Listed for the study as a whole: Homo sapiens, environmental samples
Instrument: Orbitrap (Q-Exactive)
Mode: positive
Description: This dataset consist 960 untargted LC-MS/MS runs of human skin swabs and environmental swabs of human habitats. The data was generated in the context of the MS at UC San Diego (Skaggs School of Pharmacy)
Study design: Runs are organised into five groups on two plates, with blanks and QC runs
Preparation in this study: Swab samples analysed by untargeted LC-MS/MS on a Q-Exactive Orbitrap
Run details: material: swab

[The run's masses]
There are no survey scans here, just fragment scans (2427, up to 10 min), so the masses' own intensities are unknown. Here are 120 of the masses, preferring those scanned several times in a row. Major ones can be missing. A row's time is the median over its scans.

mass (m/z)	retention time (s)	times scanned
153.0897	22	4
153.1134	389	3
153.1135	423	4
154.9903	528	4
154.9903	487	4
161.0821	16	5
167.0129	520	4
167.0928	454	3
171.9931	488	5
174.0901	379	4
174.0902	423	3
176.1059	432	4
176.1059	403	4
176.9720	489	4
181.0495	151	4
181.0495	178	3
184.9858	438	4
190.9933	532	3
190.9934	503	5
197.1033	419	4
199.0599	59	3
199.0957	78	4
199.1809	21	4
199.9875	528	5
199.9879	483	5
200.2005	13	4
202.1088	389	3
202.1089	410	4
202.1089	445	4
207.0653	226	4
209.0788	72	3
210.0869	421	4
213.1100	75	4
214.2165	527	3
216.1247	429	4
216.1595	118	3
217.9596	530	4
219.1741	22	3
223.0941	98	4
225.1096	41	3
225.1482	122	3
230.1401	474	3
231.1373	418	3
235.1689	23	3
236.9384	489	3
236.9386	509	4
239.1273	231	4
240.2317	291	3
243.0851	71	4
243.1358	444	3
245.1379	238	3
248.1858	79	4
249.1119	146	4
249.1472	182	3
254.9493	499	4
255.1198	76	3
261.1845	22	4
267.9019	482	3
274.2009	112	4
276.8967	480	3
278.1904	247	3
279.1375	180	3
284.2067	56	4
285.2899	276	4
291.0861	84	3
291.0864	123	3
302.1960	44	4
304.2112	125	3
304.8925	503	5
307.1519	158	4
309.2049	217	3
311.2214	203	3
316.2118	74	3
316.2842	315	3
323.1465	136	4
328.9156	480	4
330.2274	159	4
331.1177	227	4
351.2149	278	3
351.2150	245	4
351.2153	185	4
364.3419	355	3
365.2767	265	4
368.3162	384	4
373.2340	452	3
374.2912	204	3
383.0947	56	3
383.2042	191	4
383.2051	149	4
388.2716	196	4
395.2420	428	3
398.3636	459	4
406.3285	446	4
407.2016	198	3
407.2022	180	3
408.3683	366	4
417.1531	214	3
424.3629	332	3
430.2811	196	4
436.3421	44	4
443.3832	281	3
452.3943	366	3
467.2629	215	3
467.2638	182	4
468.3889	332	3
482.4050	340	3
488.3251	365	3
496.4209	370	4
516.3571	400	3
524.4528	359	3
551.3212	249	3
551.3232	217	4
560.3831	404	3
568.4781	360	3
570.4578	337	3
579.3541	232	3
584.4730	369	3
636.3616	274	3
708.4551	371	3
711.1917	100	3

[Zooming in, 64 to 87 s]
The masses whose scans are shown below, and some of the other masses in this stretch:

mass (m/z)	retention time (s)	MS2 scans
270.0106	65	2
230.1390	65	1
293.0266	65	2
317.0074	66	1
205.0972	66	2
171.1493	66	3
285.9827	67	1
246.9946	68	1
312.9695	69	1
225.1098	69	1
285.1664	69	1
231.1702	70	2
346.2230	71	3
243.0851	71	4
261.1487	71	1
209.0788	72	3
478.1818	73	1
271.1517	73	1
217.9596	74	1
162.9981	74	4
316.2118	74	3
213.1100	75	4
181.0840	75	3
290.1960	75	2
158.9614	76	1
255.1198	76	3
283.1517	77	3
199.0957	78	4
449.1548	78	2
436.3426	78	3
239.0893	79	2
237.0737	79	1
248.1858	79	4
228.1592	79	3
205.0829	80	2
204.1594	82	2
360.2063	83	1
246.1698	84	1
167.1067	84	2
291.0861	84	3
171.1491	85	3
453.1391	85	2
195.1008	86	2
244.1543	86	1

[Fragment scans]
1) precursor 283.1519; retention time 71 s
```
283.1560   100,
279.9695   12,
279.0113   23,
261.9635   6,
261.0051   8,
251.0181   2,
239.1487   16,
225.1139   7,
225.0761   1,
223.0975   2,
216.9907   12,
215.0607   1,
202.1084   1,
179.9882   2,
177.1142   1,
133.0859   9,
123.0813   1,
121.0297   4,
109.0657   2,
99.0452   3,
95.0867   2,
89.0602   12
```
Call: Small ions: 133.0859 C6H13O3+, 89.0602 C4H9O2+. Possible markers: 133.0859 (polyethylene glycol unit), 89.0602 (polyethylene glycol unit). No formula scored well. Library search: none.

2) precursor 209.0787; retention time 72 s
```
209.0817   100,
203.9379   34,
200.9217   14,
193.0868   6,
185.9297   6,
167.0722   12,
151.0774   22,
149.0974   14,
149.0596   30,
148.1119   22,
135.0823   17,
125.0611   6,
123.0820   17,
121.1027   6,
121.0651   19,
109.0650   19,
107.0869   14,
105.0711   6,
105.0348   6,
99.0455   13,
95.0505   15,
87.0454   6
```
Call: Small ions: 109.0650 C7H9O+. No formula scored well. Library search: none.

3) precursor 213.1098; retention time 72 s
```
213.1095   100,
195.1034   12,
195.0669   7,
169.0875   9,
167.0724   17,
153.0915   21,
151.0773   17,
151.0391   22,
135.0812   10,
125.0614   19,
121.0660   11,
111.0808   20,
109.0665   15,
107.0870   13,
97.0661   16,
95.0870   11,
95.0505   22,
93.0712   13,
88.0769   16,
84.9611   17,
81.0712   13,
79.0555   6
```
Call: Ion formula probably C9H18NaO4+. The call may need more than this one scan.

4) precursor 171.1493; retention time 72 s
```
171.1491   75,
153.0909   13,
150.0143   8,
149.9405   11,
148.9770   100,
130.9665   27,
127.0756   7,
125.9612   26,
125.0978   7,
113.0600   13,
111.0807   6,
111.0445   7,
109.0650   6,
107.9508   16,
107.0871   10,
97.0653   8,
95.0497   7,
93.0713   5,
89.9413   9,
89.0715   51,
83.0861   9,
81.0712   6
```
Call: Ion formula probably C9H19N2O+. Much of the strong signal is not assigned to this ion.

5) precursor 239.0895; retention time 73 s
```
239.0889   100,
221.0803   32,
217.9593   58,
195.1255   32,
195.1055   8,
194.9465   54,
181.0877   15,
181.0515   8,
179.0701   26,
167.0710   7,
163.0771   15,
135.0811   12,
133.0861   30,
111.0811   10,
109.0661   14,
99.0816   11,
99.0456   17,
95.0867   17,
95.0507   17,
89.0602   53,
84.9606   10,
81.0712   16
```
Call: The ion is C10H16NaO5+. A better scan would help confirm this.

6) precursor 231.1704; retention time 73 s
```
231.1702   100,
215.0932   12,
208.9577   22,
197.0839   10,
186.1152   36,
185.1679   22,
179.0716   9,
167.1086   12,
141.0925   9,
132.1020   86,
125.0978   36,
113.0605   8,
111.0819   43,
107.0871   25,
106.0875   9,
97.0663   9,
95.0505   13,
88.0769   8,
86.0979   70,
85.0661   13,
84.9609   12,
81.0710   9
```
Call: The ion is C11H23N2O3+. A better scan would help confirm this.

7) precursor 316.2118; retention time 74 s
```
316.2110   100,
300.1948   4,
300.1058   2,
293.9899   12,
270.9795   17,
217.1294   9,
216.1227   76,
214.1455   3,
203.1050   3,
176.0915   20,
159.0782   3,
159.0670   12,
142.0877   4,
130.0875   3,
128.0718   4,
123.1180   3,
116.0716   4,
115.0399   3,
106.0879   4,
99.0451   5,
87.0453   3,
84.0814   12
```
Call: Likely formula C16H29NO5 ([M+H]+, ion C16H30NO5+). Confidence 0.79.
Peak assignments:
84.0814 C5H10N+
99.0451 C5H7O2+
116.0716 C5H10NO2+
159.0670 C10H9NO+•
176.0915 C7H14NO4+
216.1227 C10H18NO4+
316.2110 C16H30NO5+ (precursor)
Chance of each structure for C16H29NO5 [M+H]+:
COC(=O)CCC(=O)OCCN1C(C)(C)CC(O)CC1(C)C, p=0.38
C=C(CC(=O)OC)OOCCN1C(C)(C)CC(O)CC1(C)C, p=0.23
not listed, p=0.39

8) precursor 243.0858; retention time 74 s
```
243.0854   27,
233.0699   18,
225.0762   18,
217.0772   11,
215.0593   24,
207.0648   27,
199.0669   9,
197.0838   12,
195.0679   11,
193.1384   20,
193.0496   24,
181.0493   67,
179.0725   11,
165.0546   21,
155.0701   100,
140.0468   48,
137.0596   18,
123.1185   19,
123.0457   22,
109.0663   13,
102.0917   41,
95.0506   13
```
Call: Tentatively 2,3-dihydroxy-1-(4-hydroxy-3,5-dimethoxyphenyl)propan-1-one, COc1cc(C(=O)C(O)CO)cc(OC)c1O (C11H14O6, [M+H]+). Confidence 0.57.
Peak assignments:
137.0596 C8H9O2+
140.0468 C7H8O3+•
155.0701 C8H11O3+ (loss of C3H4O3)
165.0546 C9H9O3+ (loss of C2H6O3)
181.0493 C9H9O4+ (loss of C2H6O2)
193.0496 C10H9O4+
207.0648 C11H11O4+ (loss of 2 H2O)
225.0762 C11H13O5+ (loss of H2O)
243.0854 C11H15O6+ (precursor)
Chance of each structure for C11H14O6 [M+H]+:
2,3-dihydroxy-1-(4-hydroxy-3,5-dimethoxyphenyl)propan-1-one, COc1cc(C(=O)C(O)CO)cc(OC)c1O, p=0.57
methyl 2-hydroxy-2-(4-hydroxy-3,5-dimethoxyphenyl)acetate, COC(=O)C(O)c1cc(OC)c(O)c(OC)c1, p=0.04
syringylglycerol, COc1cc(C(=O)OCCO)cc(OC)c1O, p=0.03
not listed, p=0.36

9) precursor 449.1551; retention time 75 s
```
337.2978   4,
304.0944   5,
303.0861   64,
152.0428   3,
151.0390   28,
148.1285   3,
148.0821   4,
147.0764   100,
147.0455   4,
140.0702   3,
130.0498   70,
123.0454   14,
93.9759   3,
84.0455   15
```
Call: Likely formula C21H24N2O9 ([M+H]+, ion C21H25N2O9+). Confidence 0.88.
Peak assignments:
130.0498 C5H8NO3+
147.0764 C5H11N2O3+
151.0390 C8H7O3+
303.0861 C16H15O6+
Chance of each structure for C21H24N2O9 [M+H]+:
NC(=O)CCC(NCc1c(O)cc(O)c2c1OC(c1ccc(O)c(O)c1)C(O)C2)C(=O)O (in silico), p=0.15
not listed, p=0.85

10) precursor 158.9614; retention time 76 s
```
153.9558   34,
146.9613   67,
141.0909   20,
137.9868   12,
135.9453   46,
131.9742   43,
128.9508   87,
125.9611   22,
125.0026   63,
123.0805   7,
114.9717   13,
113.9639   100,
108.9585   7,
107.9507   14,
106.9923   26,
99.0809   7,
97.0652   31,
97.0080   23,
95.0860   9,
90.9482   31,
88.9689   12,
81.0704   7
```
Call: Likely salt cluster ion. Confidence 0.80.

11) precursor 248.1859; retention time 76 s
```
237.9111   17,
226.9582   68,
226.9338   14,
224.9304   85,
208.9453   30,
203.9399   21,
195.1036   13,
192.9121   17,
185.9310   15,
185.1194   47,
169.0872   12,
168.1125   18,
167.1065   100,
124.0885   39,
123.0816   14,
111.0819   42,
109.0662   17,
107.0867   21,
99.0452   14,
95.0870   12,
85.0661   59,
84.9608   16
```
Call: Likely formula C12H22O4 ([M+NH4]+, ion C12H26NO4+). Much of the strong signal is not assigned to this ion.

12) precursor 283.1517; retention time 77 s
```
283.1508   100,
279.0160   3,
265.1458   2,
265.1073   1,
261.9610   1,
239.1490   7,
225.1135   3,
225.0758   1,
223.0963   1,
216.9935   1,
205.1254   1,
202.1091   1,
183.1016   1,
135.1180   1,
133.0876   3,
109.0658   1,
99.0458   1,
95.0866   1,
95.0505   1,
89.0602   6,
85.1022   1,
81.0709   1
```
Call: Ion formula probably C13H24NaO5+. A better scan would help confirm this.

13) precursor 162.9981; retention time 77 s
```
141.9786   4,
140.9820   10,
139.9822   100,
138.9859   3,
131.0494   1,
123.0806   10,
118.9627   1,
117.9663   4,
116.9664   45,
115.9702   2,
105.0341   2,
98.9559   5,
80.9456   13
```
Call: Likely inorganic or metal-containing ion. Confidence 0.80.

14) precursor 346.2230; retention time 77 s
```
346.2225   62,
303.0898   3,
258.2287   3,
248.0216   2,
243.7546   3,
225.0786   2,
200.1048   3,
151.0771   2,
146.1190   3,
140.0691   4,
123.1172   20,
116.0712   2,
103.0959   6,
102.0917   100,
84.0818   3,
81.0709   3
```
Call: Likely formula C17H31NO6 ([M+H]+, ion C17H32NO6+). A better scan would help confirm this. Confidence 0.86.
Peak assignments:
102.0917 C5H12NO+
123.1172 C9H15+
346.2225 C17H32NO6+ (precursor)
Chance of each structure for C17H31NO6 [M+H]+:
CC1(C)CC(O)CC(C)(C)N1CCOCCOC(=O)CCC(=O)O (in silico), p=0.12
not listed, p=0.88

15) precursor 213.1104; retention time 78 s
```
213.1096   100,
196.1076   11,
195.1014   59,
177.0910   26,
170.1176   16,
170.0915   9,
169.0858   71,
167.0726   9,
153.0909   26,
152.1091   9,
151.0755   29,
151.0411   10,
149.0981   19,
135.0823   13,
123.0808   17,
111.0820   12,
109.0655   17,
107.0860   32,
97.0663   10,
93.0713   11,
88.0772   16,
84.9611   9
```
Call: Ion formula probably C9H18NaO4+. The call may need more than this one scan.

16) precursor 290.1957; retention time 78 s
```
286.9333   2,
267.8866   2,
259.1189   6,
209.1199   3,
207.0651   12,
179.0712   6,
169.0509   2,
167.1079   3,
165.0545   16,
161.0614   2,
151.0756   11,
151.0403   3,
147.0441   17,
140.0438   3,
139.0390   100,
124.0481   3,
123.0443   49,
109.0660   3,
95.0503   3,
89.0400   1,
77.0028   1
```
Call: Ion formula probably C14H28NO5+. A better scan would help confirm this. Confidence 0.79.
Peak assignments:
123.0443 C7H7O2+
139.0390 C7H7O3+
147.0441 C9H7O2+
151.0756 C9H11O2+

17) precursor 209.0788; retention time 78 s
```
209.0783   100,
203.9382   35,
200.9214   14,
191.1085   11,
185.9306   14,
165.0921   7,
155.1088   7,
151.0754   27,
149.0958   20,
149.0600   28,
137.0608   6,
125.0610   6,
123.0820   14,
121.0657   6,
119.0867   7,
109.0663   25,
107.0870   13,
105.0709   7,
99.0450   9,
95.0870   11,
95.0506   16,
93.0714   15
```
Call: Ion formula probably C9H14NaO4+. A better scan would help confirm this.

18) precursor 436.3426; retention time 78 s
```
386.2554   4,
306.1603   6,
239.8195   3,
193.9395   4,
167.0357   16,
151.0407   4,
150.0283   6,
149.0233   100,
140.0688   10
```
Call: The ion is C26H46NO4+. A better scan would help confirm this. Confidence 0.90.
Peak assignments:
149.0233 C8H5O3+
Chance of each structure for C26H42O4 [M+NH4]+:
Dinonyl phthalate, CCCCCCCCCOC(=O)c1ccccc1C(=O)OCCCCCCCCC, p=0.13
2-octadecoxycarbonylbenzoic acid, CCCCCCCCCCCCCCCCCCOC(=O)c1ccccc1C(=O)O, p=0.06
2-(16-methylheptadecan-7-yloxycarbonyl)benzoic acid, CCCCCCC(CCCCCCCCC(C)C)OC(=O)c1ccccc1C(=O)O, p=0.05
2-(2-methylheptadecan-4-yloxycarbonyl)benzoic acid, CCCCCCCCCCCCCC(CC(C)C)OC(=O)c1ccccc1C(=O)O, p=0.04
Octyl decyl phthalate, CCCCCCCCCCOC(=O)c1ccccc1C(=O)OCCCCCCCC, p=0.03
not listed, p=0.69

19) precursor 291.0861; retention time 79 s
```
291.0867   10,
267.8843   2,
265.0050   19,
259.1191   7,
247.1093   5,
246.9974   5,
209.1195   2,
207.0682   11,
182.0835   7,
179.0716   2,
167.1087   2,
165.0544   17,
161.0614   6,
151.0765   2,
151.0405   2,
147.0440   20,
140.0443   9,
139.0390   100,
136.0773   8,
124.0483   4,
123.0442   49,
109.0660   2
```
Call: [M+H]+ of C15H14O6; a weak lead is epicatechin, Oc1cc(O)c2c(c1)OC(c1ccc(O)c(O)c1)C(O)C2 or something close to it. A better scan would help confirm this. Confidence 0.64.
Peak assignments:
123.0442 C7H7O2+
139.0390 C7H7O3+
147.0440 C9H7O2+
165.0544 C9H9O3+
291.0867 C15H15O6+ (precursor)
Chance of each structure for C15H14O6 [M+H]+:
epicatechin, Oc1cc(O)c2c(c1)OC(c1ccc(O)c(O)c1)C(O)C2, p=0.23
not listed, p=0.77

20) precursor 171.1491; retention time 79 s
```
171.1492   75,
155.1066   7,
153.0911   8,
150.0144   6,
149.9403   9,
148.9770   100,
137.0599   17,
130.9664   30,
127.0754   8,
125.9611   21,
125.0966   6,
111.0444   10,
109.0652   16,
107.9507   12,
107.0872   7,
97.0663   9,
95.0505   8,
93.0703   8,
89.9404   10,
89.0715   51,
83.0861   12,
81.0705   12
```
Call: Ion formula probably C9H19N2O+. Much of the strong signal is not assigned to this ion.

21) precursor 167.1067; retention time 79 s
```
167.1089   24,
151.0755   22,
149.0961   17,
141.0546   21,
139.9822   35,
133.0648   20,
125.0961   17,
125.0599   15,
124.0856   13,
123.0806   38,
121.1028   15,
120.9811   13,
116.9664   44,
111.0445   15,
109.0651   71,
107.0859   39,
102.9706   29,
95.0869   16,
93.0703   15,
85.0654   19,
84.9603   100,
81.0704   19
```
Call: Likely formula C10H14O2 ([M+H]+, ion C10H15O2+). Confidence 0.90.
Peak assignments:
81.0704 C6H9+ (loss of C4H6O2)
85.0654 C5H9O+ (loss of C5H6O)
93.0703 C7H9+ (loss of C3H6O2)
107.0859 C8H11+ (loss of C2H4O2)
109.0651 C7H9O+ (loss of C3H6O)
111.0445 C6H7O2+ (loss of C4H8)
123.0806 C8H11O+ (loss of C2H4O)
125.0599 C7H9O2+ (loss of C3H6)
125.0961 C8H13O+ (loss of C2H2O)
133.0648 C9H9O+
149.0961 C10H13O+ (loss of H2O)
151.0755 C9H11O2+ (loss of CH4)

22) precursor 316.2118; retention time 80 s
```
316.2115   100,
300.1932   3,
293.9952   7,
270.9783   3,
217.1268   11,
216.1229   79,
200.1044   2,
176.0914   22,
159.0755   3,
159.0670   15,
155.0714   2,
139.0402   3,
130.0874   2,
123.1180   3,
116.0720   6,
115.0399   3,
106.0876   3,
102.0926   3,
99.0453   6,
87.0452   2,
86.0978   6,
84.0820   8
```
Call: Likely formula C16H29NO5 ([M+H]+, ion C16H30NO5+). A better scan would help confirm this. Confidence 0.84.
Peak assignments:
176.0914 C7H14NO4+
216.1229 C10H18NO4+
316.2115 C16H30NO5+ (precursor)
Chance of each structure for C16H29NO5 [M+H]+:
COC(=O)CCC(=O)OCCN1C(C)(C)CC(O)CC1(C)C, p=0.31
C=C(CC(=O)OC)OOCCN1C(C)(C)CC(O)CC1(C)C, p=0.18
not listed, p=0.51

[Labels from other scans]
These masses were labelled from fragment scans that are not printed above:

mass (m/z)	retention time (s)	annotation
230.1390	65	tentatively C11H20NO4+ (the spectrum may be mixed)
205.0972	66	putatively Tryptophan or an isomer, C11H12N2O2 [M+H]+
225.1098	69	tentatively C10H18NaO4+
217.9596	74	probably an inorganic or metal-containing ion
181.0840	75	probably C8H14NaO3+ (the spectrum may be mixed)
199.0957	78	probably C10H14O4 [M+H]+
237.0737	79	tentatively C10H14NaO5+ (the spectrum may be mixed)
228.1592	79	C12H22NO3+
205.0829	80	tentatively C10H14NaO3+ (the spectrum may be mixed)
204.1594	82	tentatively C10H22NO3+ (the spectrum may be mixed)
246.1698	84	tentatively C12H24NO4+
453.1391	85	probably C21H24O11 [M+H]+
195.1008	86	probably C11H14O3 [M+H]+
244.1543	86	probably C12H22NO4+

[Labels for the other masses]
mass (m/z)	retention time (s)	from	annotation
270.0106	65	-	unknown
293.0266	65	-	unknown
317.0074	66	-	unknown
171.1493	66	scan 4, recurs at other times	tentatively C9H19N2O+ (the spectrum may be mixed) (perhaps background, or a peak's tail)
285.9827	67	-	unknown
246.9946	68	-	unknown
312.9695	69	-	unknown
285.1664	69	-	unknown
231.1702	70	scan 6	probably C11H23N2O3+
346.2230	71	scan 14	probably C17H31NO6 [M+H]+
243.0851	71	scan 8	tentatively 2,3-dihydroxy-1-(4-hydroxy-3,5-dimethoxyphenyl)propan-1-one, C11H14O6 [M+H]+
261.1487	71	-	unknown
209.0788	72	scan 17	tentatively C9H14NaO4+
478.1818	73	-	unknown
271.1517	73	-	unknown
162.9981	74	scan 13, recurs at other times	probably an inorganic or metal-containing ion (perhaps background, or a peak's tail)
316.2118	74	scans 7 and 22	probably C16H29NO5 [M+H]+
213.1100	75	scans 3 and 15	tentatively C9H18NaO4+
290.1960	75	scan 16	tentatively C14H28NO5+
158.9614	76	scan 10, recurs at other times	probably a salt cluster ion (perhaps background, or a peak's tail)
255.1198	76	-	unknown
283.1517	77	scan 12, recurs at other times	tentatively C13H24NaO5+ (perhaps background, or a peak's tail)
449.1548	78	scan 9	probably C21H24N2O9 [M+H]+
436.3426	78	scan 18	probably C26H46NO4+
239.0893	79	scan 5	probably C10H16NaO5+
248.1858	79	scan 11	probably C12H22O4 [M+NH4]+ (the spectrum may be mixed)
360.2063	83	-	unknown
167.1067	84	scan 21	probably C10H14O2 [M+H]+
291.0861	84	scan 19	tentatively epicatechin or an isomer, C15H14O6 [M+H]+
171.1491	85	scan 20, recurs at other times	tentatively C9H19N2O+ (the spectrum may be mixed) (perhaps background, or a peak's tail)